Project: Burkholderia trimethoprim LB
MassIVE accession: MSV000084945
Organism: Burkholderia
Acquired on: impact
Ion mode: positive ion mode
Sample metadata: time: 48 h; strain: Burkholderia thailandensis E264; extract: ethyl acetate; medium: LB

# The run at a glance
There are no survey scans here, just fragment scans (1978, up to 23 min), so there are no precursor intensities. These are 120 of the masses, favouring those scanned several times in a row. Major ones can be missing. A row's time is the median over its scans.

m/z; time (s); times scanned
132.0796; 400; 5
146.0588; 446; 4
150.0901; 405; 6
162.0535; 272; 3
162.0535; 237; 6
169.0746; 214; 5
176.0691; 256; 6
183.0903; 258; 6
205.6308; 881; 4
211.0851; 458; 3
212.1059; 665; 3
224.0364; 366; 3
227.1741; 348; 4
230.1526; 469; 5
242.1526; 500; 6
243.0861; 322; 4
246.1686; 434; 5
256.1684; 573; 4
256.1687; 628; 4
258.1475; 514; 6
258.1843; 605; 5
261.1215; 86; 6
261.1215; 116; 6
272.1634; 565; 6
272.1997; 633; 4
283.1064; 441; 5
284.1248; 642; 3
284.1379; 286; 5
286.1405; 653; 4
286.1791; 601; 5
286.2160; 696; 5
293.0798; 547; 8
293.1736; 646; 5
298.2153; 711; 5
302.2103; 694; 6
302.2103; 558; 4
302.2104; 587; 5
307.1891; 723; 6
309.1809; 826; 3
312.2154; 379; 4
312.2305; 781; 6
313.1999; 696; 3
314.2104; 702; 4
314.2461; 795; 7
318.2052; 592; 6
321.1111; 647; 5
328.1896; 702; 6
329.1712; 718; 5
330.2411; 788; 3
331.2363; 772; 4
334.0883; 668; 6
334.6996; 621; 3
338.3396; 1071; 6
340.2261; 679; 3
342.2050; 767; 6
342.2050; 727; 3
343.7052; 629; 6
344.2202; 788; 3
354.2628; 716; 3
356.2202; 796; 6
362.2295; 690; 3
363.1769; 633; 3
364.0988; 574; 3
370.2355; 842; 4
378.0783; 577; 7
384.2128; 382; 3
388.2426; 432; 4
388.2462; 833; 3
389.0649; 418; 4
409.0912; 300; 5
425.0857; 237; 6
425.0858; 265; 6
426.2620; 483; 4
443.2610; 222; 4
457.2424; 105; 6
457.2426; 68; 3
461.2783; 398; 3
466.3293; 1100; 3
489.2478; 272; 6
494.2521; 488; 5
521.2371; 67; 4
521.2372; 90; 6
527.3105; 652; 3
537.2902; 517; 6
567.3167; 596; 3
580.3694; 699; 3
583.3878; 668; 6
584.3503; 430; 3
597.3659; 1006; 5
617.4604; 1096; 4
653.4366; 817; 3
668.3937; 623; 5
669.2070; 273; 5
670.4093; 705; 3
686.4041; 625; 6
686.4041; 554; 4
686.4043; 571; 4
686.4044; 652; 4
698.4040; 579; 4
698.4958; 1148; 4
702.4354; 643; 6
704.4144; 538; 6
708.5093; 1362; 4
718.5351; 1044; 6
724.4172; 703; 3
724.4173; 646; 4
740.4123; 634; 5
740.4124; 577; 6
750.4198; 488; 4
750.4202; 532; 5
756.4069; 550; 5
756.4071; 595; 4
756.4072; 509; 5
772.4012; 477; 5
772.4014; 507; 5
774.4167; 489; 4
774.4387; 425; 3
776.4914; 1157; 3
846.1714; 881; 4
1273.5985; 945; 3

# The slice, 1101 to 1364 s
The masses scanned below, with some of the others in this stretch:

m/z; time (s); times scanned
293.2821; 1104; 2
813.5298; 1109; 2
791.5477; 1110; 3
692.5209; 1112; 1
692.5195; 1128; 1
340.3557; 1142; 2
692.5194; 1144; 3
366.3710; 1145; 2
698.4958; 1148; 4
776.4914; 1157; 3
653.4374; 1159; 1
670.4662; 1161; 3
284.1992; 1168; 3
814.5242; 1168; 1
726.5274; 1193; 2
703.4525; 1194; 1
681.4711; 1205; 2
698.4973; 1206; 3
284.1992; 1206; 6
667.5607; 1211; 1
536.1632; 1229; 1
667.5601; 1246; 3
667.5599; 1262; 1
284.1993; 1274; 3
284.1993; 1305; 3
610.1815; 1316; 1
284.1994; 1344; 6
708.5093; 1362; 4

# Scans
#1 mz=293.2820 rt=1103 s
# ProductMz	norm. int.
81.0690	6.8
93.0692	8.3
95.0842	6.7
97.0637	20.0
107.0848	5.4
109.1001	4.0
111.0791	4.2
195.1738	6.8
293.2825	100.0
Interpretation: Ion formula C20H37O+; adduct and structure open.
Fragment ions: 293.2825 C20H37O+ (precursor) | 195.1738 C13H23O+ (loss of C7H14) | 111.0791 C7H11O+ | 109.1001 C8H13+ | 107.0848 C8H11+ | 97.0637 C6H9O+ | 95.0842 C7H11+ | 93.0692 C7H9+ | 81.0690 C6H9+

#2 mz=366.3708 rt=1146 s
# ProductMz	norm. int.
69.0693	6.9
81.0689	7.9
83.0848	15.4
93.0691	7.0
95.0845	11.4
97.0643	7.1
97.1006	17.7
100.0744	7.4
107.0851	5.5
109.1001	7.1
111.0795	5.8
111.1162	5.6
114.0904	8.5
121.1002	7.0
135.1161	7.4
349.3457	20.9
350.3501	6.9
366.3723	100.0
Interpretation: Ion C24H48NO+, likely [M+H]+ of C24H47NO; structure open.
Fragment ions: 366.3723 C24H48NO+ (precursor) | 349.3457 C24H45O+ (loss of NH3) | 135.1161 C10H15+ | 121.1002 C9H13+ | 114.0904 C6H12NO+ | 111.1162 C8H15+ | 111.0795 C7H11O+ | 109.1001 C8H13+ | 107.0851 C8H11+ | 100.0744 C5H10NO+ | 97.1006 C7H13+ | 97.0643 C6H9O+ | 95.0845 C7H11+ | 93.0691 C7H9+ | 83.0848 C6H11+ | 81.0689 C6H9+ | 69.0693 C5H9+

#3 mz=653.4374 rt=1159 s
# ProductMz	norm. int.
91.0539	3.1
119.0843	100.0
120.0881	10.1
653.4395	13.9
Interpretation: Ion formula probably C40H61O7+. Another ion of the same compound would help confirm this.
Fragment ions: 653.4395 C40H61O7+ (precursor) | 119.0843 C9H11+

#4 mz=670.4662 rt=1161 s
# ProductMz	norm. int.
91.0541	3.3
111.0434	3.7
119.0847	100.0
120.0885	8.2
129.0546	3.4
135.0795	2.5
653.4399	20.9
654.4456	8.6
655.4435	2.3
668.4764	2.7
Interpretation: Ion formula probably C40H64NO7+.
Fragment ions: 653.4399 C40H61O7+ (loss of NH3) | 119.0847 C9H11+

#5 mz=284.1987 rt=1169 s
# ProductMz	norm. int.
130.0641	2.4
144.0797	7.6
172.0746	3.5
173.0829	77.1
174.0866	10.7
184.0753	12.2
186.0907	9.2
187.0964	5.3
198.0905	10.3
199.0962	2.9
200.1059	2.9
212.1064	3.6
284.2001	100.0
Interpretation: Tentatively 3-methyl-2-[(E)-non-2-enyl]-1H-quinolin-4-one, CCCCCCC=CCc1[nH]c2ccccc2c(=O)c1C (C19H25NO, [M+H]+).
Fragment ions: 284.2001 C19H26NO+ (precursor) | 212.1064 C14H14NO+ (loss of C5H12) | 198.0905 C13H12NO+ (loss of C6H14) | 186.0907 C12H12NO+ (loss of C7H14) | 184.0753 C12H10NO+ | 173.0829 C11H11NO+• | 172.0746 C11H10NO+ | 144.0797 C10H10N+
Chance of each structure for C19H25NO [M+H]+: 3-methyl-2-[(E)-non-2-enyl]-1H-quinolin-4-one, CCCCCCC=CCc1[nH]c2ccccc2c(=O)c1C, p=0.62 | 2-methyl-3-[(Z)-non-2-enyl]-1H-quinolin-4-one, CCCCCCC=CCc1c(C)[nH]c2ccccc2c1=O, p=0.06 | something else, p=0.32

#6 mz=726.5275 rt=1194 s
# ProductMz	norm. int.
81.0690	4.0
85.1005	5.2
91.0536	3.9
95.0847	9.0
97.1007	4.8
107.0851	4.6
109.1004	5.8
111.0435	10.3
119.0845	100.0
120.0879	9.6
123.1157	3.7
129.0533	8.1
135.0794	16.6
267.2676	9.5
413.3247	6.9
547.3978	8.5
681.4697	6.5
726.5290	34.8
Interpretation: Tentative formulas, best first: C44H72NO7+ 0.46. By mass alone: 119.0845 C9H11+, 109.1004 C8H13+, 95.0847 C7H11+, 85.1005 C6H13+.

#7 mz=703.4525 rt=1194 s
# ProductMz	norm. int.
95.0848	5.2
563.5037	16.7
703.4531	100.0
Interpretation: Ion formula probably C42H64NaO7+. Another ion of the same compound would help confirm this.

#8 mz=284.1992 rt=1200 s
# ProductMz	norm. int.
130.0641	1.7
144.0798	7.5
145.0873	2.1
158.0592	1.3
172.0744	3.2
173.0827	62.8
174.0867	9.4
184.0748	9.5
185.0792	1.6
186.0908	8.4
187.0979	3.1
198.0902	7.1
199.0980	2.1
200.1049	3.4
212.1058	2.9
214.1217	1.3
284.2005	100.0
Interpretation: Tentatively 3-methyl-2-[(E)-non-2-enyl]-1H-quinolin-4-one, CCCCCCC=CCc1[nH]c2ccccc2c(=O)c1C (C19H25NO, [M+H]+).
Fragment ions: 284.2005 C19H26NO+ (precursor) | 212.1058 C14H14NO+ (loss of C5H12) | 200.1049 C13H14NO+ (loss of C6H12) | 198.0902 C13H12NO+ (loss of C6H14) | 186.0908 C12H12NO+ (loss of C7H14) | 184.0748 C12H10NO+ | 173.0827 C11H11NO+• | 172.0744 C11H10NO+ | 144.0798 C10H10N+
Chance of each structure for C19H25NO [M+H]+: 3-methyl-2-[(E)-non-2-enyl]-1H-quinolin-4-one, CCCCCCC=CCc1[nH]c2ccccc2c(=O)c1C, p=0.62 | 2-methyl-3-[(Z)-non-2-enyl]-1H-quinolin-4-one, CCCCCCC=CCc1c(C)[nH]c2ccccc2c1=O, p=0.06 | something else, p=0.32

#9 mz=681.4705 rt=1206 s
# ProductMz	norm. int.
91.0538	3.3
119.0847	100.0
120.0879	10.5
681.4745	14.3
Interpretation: Ion formula probably C42H65O7+. Another ion of the same compound would help confirm this.
Fragment ions: 681.4745 C42H65O7+ (precursor) | 119.0847 C9H11+

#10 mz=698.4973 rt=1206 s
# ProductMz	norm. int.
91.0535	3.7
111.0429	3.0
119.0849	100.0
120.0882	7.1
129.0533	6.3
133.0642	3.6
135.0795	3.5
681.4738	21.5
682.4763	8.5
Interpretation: Ion C42H68NO7+, likely [M+NH4]+ of C42H64O7; structure open.
Fragment ions: 129.0533 C6H9O3+ | 119.0849 C9H11+
Chance of each structure for C42H64O7 [M+NH4]+: CCCCCCCCCCCCCCCCCC(=O)OCC(O)C1OC(c2ccc(C)c(C)c2)OC2COC(c3ccc(C)c(C)c3)OC21, p=0.33 | something else, p=0.67

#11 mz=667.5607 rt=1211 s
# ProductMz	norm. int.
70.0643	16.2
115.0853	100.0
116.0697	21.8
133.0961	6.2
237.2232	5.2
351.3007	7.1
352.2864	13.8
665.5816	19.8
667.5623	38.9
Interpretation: Ion C39H75N2O6+, likely [M+H]+ of C39H74N2O6; structure open. Class: Carboxylic acids and derivatives.
Fragment ions: 667.5623 C39H75N2O6+ (precursor) | 352.2864 C24H36N2+• | 133.0961 C5H13N2O2+ | 116.0697 C5H10NO2+ | 115.0853 C5H11N2O+ | 70.0643 C4H8N+
Chance of each structure for C39H74N2O6 [M+H]+: CCCCCCC=CCCCCCCCC(O)CC(=O)OC(CCCCCCCCCCCCC)CC(=O)NC(CCCN)C(=O)O (in silico), p=0.11 | something else, p=0.89

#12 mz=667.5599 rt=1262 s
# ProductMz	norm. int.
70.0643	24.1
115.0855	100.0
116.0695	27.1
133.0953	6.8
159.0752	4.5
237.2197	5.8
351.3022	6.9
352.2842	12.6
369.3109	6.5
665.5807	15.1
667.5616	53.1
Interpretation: Ion C39H75N2O6+, likely [M+H]+ of C39H74N2O6; structure open.
Fragment ions: 667.5616 C39H75N2O6+ (precursor) | 369.3109 C21H41N2O3+ | 352.2842 C21H38NO3+ | 351.3022 C26H39+ | 237.2197 C16H29O+ | 159.0752 C6H11N2O3+ | 133.0953 C5H13N2O2+ | 116.0695 C5H10NO2+ | 115.0855 C5H11N2O+ | 70.0643 C4H8N+
Chance of each structure for C39H74N2O6 [M+H]+: CCCCCCC=CCCCCCCCC(O)CC(=O)OC(CCCCCCCCCCCCC)CC(=O)NC(CCCN)C(=O)O (in silico), p=0.11 | something else, p=0.89

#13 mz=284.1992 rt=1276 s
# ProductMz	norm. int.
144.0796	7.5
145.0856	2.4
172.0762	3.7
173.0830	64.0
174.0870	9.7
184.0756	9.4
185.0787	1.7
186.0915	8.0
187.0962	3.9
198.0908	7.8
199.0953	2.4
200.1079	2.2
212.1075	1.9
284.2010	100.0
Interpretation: Tentatively 3-methyl-2-[(E)-non-2-enyl]-1H-quinolin-4-one, CCCCCCC=CCc1[nH]c2ccccc2c(=O)c1C (C19H25NO, [M+H]+).
Fragment ions: 284.2010 C19H26NO+ (precursor) | 198.0908 C13H12NO+ (loss of C6H14) | 186.0915 C12H12NO+ (loss of C7H14) | 184.0756 C12H10NO+ | 173.0830 C11H11NO+• | 144.0796 C10H10N+
Chance of each structure for C19H25NO [M+H]+: 3-methyl-2-[(E)-non-2-enyl]-1H-quinolin-4-one, CCCCCCC=CCc1[nH]c2ccccc2c(=O)c1C, p=0.62 | 2-methyl-3-[(Z)-non-2-enyl]-1H-quinolin-4-one, CCCCCCC=CCc1c(C)[nH]c2ccccc2c1=O, p=0.06 | something else, p=0.32

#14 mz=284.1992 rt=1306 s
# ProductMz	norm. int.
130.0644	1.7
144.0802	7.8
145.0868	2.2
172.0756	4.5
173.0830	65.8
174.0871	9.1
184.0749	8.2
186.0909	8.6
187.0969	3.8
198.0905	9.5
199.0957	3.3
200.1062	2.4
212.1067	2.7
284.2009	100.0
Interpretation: Tentatively 3-methyl-2-[(E)-non-2-enyl]-1H-quinolin-4-one, CCCCCCC=CCc1[nH]c2ccccc2c(=O)c1C (C19H25NO, [M+H]+).
Fragment ions: 284.2009 C19H26NO+ (precursor) | 212.1067 C14H14NO+ (loss of C5H12) | 198.0905 C13H12NO+ (loss of C6H14) | 186.0909 C12H12NO+ (loss of C7H14) | 184.0749 C12H10NO+ | 173.0830 C11H11NO+• | 172.0756 C11H10NO+ | 144.0802 C10H10N+
Chance of each structure for C19H25NO [M+H]+: 3-methyl-2-[(E)-non-2-enyl]-1H-quinolin-4-one, CCCCCCC=CCc1[nH]c2ccccc2c(=O)c1C, p=0.62 | 2-methyl-3-[(Z)-non-2-enyl]-1H-quinolin-4-one, CCCCCCC=CCc1c(C)[nH]c2ccccc2c1=O, p=0.06 | something else, p=0.32

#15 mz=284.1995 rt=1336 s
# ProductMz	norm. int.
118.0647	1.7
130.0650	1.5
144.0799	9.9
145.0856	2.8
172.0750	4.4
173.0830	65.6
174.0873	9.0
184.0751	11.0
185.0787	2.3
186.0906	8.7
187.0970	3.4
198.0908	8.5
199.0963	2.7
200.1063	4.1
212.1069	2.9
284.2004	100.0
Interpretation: Tentatively 3-methyl-2-[(E)-non-2-enyl]-1H-quinolin-4-one, CCCCCCC=CCc1[nH]c2ccccc2c(=O)c1C (C19H25NO, [M+H]+).
Fragment ions: 284.2004 C19H26NO+ (precursor) | 212.1069 C14H14NO+ (loss of C5H12) | 200.1063 C13H14NO+ (loss of C6H12) | 198.0908 C13H12NO+ (loss of C6H14) | 186.0906 C12H12NO+ (loss of C7H14) | 184.0751 C12H10NO+ | 173.0830 C11H11NO+• | 172.0750 C11H10NO+ | 144.0799 C10H10N+
Chance of each structure for C19H25NO [M+H]+: 3-methyl-2-[(E)-non-2-enyl]-1H-quinolin-4-one, CCCCCCC=CCc1[nH]c2ccccc2c(=O)c1C, p=0.62 | 2-methyl-3-[(Z)-non-2-enyl]-1H-quinolin-4-one, CCCCCCC=CCc1c(C)[nH]c2ccccc2c1=O, p=0.06 | something else, p=0.32

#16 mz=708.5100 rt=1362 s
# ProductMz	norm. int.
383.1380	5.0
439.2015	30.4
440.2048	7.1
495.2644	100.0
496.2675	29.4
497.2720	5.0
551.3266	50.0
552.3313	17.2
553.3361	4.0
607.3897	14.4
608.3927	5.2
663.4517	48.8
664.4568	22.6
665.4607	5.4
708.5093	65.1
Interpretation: Ion formula probably C37H75NO9P+. This scan alone may not settle the call.

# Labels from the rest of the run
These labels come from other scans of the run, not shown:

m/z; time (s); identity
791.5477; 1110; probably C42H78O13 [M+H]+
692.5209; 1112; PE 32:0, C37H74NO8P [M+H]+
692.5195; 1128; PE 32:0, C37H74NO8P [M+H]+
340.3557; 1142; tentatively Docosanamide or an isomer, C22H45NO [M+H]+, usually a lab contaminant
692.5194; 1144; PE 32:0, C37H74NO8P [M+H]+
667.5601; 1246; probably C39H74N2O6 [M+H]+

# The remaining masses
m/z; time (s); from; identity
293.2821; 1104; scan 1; C20H37O+
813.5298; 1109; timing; probably [M+Na]+ of the molecule that gives 791.5477 (C42H78O13)
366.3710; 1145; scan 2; probably C24H47NO [M+H]+
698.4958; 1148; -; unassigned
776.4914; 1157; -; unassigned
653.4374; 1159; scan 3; tentatively C40H61O7+
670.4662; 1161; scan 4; tentatively C40H64NO7+
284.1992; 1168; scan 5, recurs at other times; tentatively 3-methyl-2-[(E)-non-2-enyl]-1H-quinolin-4-one, C19H25NO [M+H]+ (perhaps background, or a peak's tail)
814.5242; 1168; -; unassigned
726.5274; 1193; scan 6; unassigned
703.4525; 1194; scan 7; tentatively C42H64NaO7+
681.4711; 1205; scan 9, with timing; probably [M+H]+ of the molecule that gives 698.4973 (C42H64O7)
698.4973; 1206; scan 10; probably C42H64O7 [M+NH4]+
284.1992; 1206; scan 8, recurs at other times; tentatively 3-methyl-2-[(E)-non-2-enyl]-1H-quinolin-4-one, C19H25NO [M+H]+ (perhaps background, or a peak's tail)
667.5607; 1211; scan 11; probably C39H74N2O6 [M+H]+
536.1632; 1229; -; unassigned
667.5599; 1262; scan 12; probably C39H74N2O6 [M+H]+
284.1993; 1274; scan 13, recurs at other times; tentatively 3-methyl-2-[(E)-non-2-enyl]-1H-quinolin-4-one, C19H25NO [M+H]+ (perhaps background, or a peak's tail)
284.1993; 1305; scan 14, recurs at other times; tentatively 3-methyl-2-[(E)-non-2-enyl]-1H-quinolin-4-one, C19H25NO [M+H]+ (perhaps background, or a peak's tail)
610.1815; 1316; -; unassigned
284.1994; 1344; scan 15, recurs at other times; tentatively 3-methyl-2-[(E)-non-2-enyl]-1H-quinolin-4-one, C19H25NO [M+H]+ (perhaps background, or a peak's tail)
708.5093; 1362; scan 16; tentatively C37H75NO9P+

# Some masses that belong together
- At 1110 s, 2 masses probably come from one molecule, C42H78O13: 791.5477 [M+H]+ and 813.5298 [M+Na]+.
- At 1206 s, 2 masses probably come from one molecule, C42H64O7: 698.4973 [M+NH4]+ and 681.4711 [M+H]+.